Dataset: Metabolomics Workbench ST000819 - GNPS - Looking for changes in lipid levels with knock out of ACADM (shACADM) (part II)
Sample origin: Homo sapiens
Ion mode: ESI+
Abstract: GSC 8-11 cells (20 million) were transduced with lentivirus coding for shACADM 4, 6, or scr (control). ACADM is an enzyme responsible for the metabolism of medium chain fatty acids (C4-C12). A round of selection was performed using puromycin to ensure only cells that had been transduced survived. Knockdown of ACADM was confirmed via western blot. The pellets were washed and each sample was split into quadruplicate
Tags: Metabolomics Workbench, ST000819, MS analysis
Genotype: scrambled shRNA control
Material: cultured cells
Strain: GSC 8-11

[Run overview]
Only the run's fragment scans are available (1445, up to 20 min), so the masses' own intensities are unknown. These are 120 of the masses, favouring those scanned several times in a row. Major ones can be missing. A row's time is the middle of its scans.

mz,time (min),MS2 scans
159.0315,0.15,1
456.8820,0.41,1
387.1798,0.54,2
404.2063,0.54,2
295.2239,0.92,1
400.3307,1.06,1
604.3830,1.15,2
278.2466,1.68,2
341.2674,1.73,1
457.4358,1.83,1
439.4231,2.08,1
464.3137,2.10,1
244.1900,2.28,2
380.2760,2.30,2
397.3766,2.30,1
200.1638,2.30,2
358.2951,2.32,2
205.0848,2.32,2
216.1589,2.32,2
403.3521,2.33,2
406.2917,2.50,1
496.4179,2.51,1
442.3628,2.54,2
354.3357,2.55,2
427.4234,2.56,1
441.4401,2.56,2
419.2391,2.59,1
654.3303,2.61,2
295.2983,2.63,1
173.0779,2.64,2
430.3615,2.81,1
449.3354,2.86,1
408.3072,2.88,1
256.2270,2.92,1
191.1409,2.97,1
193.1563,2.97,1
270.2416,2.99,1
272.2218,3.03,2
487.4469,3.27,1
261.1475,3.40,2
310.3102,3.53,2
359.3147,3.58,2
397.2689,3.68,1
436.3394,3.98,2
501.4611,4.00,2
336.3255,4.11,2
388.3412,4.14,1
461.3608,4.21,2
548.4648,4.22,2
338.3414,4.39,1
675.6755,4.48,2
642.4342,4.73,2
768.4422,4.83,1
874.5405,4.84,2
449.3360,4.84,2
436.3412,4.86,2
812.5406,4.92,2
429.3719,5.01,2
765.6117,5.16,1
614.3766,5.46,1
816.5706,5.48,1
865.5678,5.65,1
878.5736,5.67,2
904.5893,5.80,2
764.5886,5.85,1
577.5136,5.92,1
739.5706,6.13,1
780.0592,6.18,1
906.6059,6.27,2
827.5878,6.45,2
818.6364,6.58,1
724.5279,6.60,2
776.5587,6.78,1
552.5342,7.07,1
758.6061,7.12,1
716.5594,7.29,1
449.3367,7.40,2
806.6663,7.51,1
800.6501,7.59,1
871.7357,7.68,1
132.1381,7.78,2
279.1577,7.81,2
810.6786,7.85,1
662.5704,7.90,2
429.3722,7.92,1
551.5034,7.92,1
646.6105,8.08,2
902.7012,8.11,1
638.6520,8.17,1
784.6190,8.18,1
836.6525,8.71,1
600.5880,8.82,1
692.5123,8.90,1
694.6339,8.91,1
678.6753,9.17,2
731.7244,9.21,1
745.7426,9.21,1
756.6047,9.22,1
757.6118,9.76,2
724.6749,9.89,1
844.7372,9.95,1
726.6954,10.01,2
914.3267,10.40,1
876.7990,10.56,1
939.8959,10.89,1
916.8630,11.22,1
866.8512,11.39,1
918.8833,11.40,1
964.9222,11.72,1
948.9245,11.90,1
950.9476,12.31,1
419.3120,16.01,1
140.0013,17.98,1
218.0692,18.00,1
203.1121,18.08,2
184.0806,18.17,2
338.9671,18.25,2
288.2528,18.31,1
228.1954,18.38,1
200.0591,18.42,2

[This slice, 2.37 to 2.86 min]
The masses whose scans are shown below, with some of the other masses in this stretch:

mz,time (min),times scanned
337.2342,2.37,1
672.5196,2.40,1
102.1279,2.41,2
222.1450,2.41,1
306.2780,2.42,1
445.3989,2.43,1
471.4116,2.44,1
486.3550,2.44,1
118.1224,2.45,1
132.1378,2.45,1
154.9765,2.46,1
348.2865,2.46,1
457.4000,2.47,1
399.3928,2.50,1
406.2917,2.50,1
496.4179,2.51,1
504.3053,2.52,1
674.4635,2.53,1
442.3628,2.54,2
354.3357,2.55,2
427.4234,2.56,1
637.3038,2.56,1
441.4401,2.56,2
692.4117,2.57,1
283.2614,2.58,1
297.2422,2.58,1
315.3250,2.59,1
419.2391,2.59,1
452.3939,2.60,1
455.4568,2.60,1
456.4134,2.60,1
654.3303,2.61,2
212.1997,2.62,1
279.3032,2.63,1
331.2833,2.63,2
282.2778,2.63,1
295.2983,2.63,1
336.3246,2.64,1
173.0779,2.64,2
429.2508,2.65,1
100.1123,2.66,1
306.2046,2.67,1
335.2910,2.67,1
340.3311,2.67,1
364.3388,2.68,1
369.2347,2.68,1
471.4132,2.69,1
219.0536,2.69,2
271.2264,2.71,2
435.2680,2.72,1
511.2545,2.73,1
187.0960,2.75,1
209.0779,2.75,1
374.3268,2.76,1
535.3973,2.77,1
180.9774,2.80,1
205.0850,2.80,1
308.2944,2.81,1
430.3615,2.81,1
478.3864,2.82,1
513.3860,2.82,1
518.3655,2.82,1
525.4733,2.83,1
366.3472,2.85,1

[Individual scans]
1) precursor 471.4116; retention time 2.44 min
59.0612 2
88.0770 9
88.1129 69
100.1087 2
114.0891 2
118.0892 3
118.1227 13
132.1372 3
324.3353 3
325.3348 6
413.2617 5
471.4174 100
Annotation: Fragments with one fitting formula: 118.1227 C6H16NO+, 88.1129 C5H14N+. Formula: undetermined. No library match.

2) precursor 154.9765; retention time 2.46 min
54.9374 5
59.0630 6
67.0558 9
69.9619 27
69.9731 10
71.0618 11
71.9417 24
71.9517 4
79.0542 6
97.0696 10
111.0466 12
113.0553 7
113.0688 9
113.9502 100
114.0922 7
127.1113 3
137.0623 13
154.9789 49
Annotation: Likely inorganic or metal-containing ion.

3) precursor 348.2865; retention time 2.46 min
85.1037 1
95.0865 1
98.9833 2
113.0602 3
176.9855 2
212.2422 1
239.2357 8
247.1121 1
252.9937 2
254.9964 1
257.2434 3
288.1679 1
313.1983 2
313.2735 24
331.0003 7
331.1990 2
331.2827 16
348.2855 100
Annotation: A weak lead: NAE 18:1, C20H39NO2, [M+Na]+. This ion alone may not settle the call.
Peak formulas, by exact mass:
- m/z 95.0865 C7H11+
- m/z 113.0602 C6H9O2+
- m/z 239.2357 C16H31O+
- m/z 348.2855 C20H39NNaO2+ (precursor)

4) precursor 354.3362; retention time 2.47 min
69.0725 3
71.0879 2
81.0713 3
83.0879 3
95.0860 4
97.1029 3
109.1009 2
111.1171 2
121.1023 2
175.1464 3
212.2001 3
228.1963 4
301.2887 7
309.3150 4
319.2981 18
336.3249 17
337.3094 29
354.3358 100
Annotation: The ion is C22H44NO2+.
Peak formulas, by exact mass:
- m/z 95.0860 C7H11+
- m/z 109.1009 C8H13+
- m/z 111.1171 C8H15+
- m/z 212.2001 C13H26NO+
- m/z 228.1963 C13H26NO2+
- m/z 301.2887 C22H37+ loss of 2 H2O + NH3
- m/z 309.3150 C21H41O+ loss of CH3NO
- m/z 319.2981 C22H39O+ loss of H2O + NH3
- m/z 336.3249 C22H42NO+ loss of H2O
- m/z 337.3094 C22H41O2+ loss of NH3
- m/z 354.3358 C22H44NO2+ (precursor)

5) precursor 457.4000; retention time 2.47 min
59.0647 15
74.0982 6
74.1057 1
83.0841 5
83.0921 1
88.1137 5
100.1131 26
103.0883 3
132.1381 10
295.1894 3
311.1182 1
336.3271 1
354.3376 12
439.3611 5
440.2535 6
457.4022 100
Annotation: Fragments with one fitting formula: 132.1381 C7H18NO+, 100.1131 C6H14N+. Formula: undetermined. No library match.

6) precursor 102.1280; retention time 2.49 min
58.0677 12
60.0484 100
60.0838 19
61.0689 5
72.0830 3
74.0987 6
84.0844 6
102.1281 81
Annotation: Tentative composition C6H16N+.

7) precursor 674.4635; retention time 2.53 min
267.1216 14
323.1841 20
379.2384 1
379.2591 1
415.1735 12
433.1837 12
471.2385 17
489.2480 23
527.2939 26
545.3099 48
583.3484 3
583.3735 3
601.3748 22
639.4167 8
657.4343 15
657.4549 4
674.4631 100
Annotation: [M+NH4]+ of C39H60O8, probably CC(C)(C)c1cc(CCC(=O)OCC(CO)(CO)COC(=O)CCc2cc(C(C)(C)C)c(O)c(C(C)(C)C)c2)cc(C(C)(C)C)c1O. Class: Benzene and substituted derivatives.
Peak formulas, by exact mass:
- m/z 267.1216 C14H19O5+
- m/z 323.1841 C18H27O5+
- m/z 433.1837 C23H29O8+
- m/z 489.2480 C27H37O8+
- m/z 545.3099 C31H45O8+
- m/z 601.3748 C35H53O8+ loss of C4H11N
- m/z 657.4343 C39H61O8+ loss of NH3
- m/z 674.4631 C39H64NO8+ (precursor)
Ranked candidates for C39H60O8 [M+NH4]+:
- CC(C)(C)c1cc(CCC(=O)OCC(CO)(CO)COC(=O)CCc2cc(C(C)(C)C)c(O)c(C(C)(C)C)c2)cc(C(C)(C)C)c1O: 0.70
- none of these: 0.30

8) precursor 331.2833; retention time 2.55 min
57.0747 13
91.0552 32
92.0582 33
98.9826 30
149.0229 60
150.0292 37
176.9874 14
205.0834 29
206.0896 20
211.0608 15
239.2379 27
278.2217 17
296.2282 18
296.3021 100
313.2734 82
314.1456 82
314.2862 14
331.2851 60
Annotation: C19H39O4+; most likely C19H38O4 as [M+H]+. No structure assigned.

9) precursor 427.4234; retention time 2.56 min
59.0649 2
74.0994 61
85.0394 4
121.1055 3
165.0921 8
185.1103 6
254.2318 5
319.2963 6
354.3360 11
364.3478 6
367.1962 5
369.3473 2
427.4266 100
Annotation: Fragments with one fitting formula: 165.0921 C10H13O2+, 85.0394 C3H5N2O+. Formula: undetermined. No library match.

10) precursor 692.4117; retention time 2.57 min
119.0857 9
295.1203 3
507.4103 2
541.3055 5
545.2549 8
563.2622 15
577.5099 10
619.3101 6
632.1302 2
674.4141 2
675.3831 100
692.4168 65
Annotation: Mass differences fit NH3 to 675.3831. Fragments with one fitting formula: 119.0857 C9H11+. Formula: undetermined. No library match.

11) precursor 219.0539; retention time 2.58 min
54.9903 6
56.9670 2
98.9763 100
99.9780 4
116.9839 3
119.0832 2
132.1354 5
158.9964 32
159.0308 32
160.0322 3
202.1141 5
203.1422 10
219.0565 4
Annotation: Likely metal adduct ion.

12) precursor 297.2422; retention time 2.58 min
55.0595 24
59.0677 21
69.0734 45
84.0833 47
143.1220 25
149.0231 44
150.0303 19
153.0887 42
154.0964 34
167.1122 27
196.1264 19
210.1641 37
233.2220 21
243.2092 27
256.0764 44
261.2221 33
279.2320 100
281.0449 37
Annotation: Mass differences fit H2O to 279.2320, 2 H2O to 261.2221. Formula: undetermined. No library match.

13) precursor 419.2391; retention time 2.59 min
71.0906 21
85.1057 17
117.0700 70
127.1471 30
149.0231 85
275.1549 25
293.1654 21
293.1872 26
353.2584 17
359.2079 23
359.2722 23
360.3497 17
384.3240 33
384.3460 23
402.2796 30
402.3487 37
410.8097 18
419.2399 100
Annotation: Fragments with one fitting formula: 127.1471 C9H19+, 117.0700 C9H9+. Formula: undetermined. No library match.

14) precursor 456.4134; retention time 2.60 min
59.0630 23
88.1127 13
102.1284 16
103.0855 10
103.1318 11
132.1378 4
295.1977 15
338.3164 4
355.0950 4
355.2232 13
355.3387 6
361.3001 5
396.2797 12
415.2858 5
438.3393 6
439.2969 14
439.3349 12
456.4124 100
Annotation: Fragments with one fitting formula: 132.1378 C7H18NO+, 103.0855 C4H11N2O+, 102.1284 C6H16N+, 88.1127 C5H14N+. Formula: undetermined. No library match.

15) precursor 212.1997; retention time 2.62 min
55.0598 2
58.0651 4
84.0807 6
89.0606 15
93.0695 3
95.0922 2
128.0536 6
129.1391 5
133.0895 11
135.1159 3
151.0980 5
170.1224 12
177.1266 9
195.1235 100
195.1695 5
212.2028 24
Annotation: Fragments with one fitting formula: 84.0807 C5H10N+. Formula: undetermined. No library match.

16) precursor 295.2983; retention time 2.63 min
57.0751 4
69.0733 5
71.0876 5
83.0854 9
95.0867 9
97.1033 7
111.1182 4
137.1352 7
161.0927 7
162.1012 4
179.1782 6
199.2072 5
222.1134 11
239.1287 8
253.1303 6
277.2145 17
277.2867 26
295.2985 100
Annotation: Tentative composition C20H39O+.

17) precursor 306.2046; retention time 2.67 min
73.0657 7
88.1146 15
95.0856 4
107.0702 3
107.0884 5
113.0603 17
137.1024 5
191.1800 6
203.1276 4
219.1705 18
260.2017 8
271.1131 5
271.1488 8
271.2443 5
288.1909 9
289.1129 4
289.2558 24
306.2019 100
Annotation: Fragments with one fitting formula: 113.0603 C6H9O2+, 107.0702 C4H11O3+, 95.0856 C7H11+, 73.0657 C4H9O+. Formula: undetermined. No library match.

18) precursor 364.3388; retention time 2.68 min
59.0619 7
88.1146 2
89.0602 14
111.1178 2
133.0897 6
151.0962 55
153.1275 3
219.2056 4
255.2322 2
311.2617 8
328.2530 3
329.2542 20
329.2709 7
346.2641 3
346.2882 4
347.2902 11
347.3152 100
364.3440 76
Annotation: Tentative composition C20H46NO4+. A better scan would help confirm this.
Peak formulas, by exact mass:
- m/z 151.0962 C6H15O4+
- m/z 347.3152 C20H43O4+ loss of NH3
- m/z 364.3440 C20H46NO4+ (precursor)
Ranked candidates for C20H42O4 [M+NH4]+:
- 2-[2-(2-tetradecoxyethoxy)ethoxy]ethanol, CCCCCCCCCCCCCCOCCOCCOCCO: 0.44
- none of these: 0.56

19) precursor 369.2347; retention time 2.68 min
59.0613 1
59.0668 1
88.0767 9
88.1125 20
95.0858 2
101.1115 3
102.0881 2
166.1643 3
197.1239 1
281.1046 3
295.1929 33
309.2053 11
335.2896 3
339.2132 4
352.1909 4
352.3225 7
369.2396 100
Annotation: Fragments with one fitting formula: 95.0858 C7H11+, 88.1125 C5H14N+, 88.0767 C4H10NO+. Formula: undetermined. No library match.

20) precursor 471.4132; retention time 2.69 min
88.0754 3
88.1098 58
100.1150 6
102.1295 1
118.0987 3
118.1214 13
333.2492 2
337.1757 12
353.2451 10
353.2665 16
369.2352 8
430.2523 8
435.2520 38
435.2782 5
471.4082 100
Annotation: Fragments with one fitting formula: 118.1214 C6H16NO+, 88.0754 C4H10NO+. Formula: undetermined. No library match.

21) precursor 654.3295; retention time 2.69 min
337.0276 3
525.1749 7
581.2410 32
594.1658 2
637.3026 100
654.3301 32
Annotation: [M+NH4]+ of C33H50O8P2; best candidate, uncertain: CC(C)(C)c1ccc(OP2(=O)OCC3(CO2)COP(=O)(Oc2ccc(C(C)(C)C)cc2C(C)(C)C)OC3)c(C(C)(C)C)c1.
Peak formulas, by exact mass:
- m/z 581.2410 C29H43O8P2+ loss of C4H11N
- m/z 637.3026 C33H51O8P2+ loss of NH3
- m/z 654.3301 C33H54NO8P2+ (precursor)
Ranked candidates for C33H50O8P2 [M+NH4]+:
- CC(C)(C)c1ccc(OP2(=O)OCC3(CO2)COP(=O)(Oc2ccc(C(C)(C)C)cc2C(C)(C)C)OC3)c(C(C)(C)C)c1: 0.63
- none of these: 0.37

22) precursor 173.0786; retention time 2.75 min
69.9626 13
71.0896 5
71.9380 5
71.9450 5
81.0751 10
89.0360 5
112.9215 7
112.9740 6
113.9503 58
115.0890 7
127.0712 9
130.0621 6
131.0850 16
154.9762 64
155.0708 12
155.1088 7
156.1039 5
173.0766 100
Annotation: Formula: undetermined. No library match.

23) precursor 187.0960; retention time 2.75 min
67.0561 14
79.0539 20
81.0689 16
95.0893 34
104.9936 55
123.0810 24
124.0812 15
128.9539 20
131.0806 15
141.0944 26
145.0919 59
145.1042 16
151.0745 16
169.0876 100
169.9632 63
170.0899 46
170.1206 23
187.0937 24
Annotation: C9H15O4+; most likely C9H14O4 as [M+H]+. No structure assigned.

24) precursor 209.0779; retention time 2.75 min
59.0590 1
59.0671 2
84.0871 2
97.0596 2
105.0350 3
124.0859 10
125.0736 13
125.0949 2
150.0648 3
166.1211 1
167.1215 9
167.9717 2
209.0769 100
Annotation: Comes out with scan 23, and together they fit one molecule, C9H14O4, as [M+H]+ there and [M+Na]+ here. That would make the ion C9H14NaO4+.

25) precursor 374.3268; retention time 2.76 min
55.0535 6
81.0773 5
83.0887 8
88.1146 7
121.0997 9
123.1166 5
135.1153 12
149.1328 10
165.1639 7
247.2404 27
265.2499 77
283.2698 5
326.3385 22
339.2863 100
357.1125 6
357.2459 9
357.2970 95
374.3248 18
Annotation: Tentative composition C21H44NO4+. This ion alone may not settle the call.

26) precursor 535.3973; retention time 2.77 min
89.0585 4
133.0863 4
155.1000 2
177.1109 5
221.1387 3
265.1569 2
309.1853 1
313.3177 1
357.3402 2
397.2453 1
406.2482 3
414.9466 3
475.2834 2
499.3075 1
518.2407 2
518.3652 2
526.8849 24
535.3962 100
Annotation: Fragments with one fitting formula: 133.0863 C6H13O3+, 89.0585 C4H9O2+. Formula: undetermined. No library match.

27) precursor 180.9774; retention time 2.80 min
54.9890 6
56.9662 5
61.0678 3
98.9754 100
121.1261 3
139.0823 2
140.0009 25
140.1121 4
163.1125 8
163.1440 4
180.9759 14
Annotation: Likely inorganic or metal-containing ion.

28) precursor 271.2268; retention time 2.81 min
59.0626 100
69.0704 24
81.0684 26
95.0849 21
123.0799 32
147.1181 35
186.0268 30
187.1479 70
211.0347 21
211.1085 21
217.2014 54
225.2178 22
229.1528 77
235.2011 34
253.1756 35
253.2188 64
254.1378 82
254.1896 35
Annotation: Tentative composition C16H31O3+.

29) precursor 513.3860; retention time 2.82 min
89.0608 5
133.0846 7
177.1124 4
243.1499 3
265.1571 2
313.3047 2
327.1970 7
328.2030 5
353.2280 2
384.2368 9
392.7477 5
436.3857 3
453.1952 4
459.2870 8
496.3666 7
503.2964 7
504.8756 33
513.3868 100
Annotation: Fragments with one fitting formula: 89.0608 C4H9O2+. Formula: undetermined. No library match.

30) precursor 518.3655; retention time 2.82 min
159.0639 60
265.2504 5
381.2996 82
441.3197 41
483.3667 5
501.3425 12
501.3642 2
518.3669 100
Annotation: Tentatively 2,3-diacetyloxypropyl 12-acetyloxyoctadecanoate, CCCCCCC(CCCCCCCCCCC(=O)OCC(COC(C)=O)OC(C)=O)OC(C)=O or a related isomer (C27H48O8, [M+NH4]+).
Peak formulas, by exact mass:
- m/z 159.0639 C7H11O4+
- m/z 265.2504 C18H33O+
- m/z 381.2996 C23H41O4+
- m/z 441.3197 C25H45O6+ loss of C2H7NO2
- m/z 501.3425 C27H49O8+ loss of NH3
- m/z 518.3669 C27H52NO8+ (precursor)
Ranked candidates for C27H48O8 [M+NH4]+:
- 2,3-diacetyloxypropyl 12-acetyloxyoctadecanoate, CCCCCCC(CCCCCCCCCCC(=O)OCC(COC(C)=O)OC(C)=O)OC(C)=O: 0.39
- 1,3-diacetyloxypropan-2-yl 12-acetyloxyoctadecanoate, CCCCCCC(CCCCCCCCCCC(=O)OC(COC(C)=O)COC(C)=O)OC(C)=O: 0.07
- 2,3-diacetyloxypropyl 10-acetyloxyoctadecanoate, CCCCCCCCC(CCCCCCCCC(=O)OCC(COC(C)=O)OC(C)=O)OC(C)=O: 0.04
- none of these: 0.50

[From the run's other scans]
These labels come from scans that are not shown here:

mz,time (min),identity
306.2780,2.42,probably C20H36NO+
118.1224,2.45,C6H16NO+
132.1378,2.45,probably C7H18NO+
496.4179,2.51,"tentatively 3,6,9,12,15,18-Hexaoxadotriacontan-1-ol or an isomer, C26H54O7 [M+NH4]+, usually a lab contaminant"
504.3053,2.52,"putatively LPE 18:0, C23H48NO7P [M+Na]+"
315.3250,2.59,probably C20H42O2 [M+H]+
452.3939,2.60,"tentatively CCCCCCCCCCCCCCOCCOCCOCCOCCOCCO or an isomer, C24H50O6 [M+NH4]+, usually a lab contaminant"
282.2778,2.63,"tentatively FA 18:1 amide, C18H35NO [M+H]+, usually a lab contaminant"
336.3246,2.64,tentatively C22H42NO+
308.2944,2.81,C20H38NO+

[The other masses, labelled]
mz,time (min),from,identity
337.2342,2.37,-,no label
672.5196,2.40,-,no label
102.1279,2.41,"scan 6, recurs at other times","tentatively C6H16N+ (perhaps background, or a peak's tail)"
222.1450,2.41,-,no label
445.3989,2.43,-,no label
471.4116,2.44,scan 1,no label
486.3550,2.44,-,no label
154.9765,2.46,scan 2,probably an inorganic or metal-containing ion
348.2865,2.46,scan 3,"tentatively NAE 18:1, C20H39NO2 [M+Na]+"
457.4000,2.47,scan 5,no label
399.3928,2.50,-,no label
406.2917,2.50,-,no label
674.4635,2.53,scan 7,"likely CC(C)(C)c1cc(CCC(=O)OCC(CO)(CO)COC(=O)CCc2cc(C(C)(C)C)c(O)c(C(C)(C)C)c2)cc(C(C)(C)C)c1O, C39H60O8 [M+NH4]+, usually a lab contaminant"
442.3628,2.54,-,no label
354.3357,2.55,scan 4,C22H44NO2+
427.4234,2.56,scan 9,no label
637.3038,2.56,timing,"probably [M+H]+ of the molecule that gives 654.3303 (C33H50O8P2), usually a lab contaminant"
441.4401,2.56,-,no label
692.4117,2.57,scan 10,no label
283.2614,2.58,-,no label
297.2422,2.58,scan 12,no label
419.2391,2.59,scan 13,no label
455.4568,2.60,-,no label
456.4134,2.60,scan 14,no label
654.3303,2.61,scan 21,"tentatively CC(C)(C)c1ccc(OP2(=O)OCC3(CO2)COP(=O)(Oc2ccc(C(C)(C)C)cc2C(C)(C)C)OC3)c(C(C)(C)C)c1, C33H50O8P2 [M+NH4]+, usually a lab contaminant"
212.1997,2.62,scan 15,no label
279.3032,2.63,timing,probably [M+H-2H2O]+ of the molecule that gives 315.3250 (C20H42O2)
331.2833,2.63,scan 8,probably C19H38O4 [M+H]+
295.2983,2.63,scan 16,tentatively C20H39O+
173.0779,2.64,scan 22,no label
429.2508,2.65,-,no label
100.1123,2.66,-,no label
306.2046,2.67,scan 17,no label
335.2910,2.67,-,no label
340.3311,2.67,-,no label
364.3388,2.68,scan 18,tentatively C20H46NO4+
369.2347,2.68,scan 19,no label
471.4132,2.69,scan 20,no label
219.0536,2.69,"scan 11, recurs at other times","probably a metal adduct ion (perhaps background, or a peak's tail)"
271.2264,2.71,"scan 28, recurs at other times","tentatively C16H31O3+ (perhaps background, or a peak's tail)"
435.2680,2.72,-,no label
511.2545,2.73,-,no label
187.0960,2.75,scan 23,probably C9H14O4 [M+H]+
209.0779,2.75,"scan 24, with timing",probably [M+Na]+ of the molecule that gives 187.0960 (C9H14O4)
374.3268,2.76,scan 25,tentatively C21H44NO4+
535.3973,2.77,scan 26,no label
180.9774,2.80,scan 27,probably an inorganic or metal-containing ion
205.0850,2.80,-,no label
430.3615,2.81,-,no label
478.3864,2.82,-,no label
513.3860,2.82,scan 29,no label
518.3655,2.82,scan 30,"tentatively 2,3-diacetyloxypropyl 12-acetyloxyoctadecanoate or an isomer, C27H48O8 [M+NH4]+"
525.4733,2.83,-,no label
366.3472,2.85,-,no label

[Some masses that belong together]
- At 2.59 min, 2 masses probably come from one molecule, C20H42O2: 315.3250 [M+H]+ and 279.3032 [M+H-2H2O]+.
- At 2.61 min, 2 masses probably come from one molecule, tentatively CC(C)(C)c1ccc(OP2(=O)OCC3(CO2)COP(=O)(Oc2ccc(C(C)(C)C)cc2C(C)(C)C)OC3)c(C(C)(C)C)c1 (C33H50O8P2), usually a lab contaminant: 654.3303 [M+NH4]+ and 637.3038 [M+H]+.
- At 2.75 min, 2 masses probably come from one molecule, C9H14O4: 187.0960 [M+H]+ and 209.0779 [M+Na]+.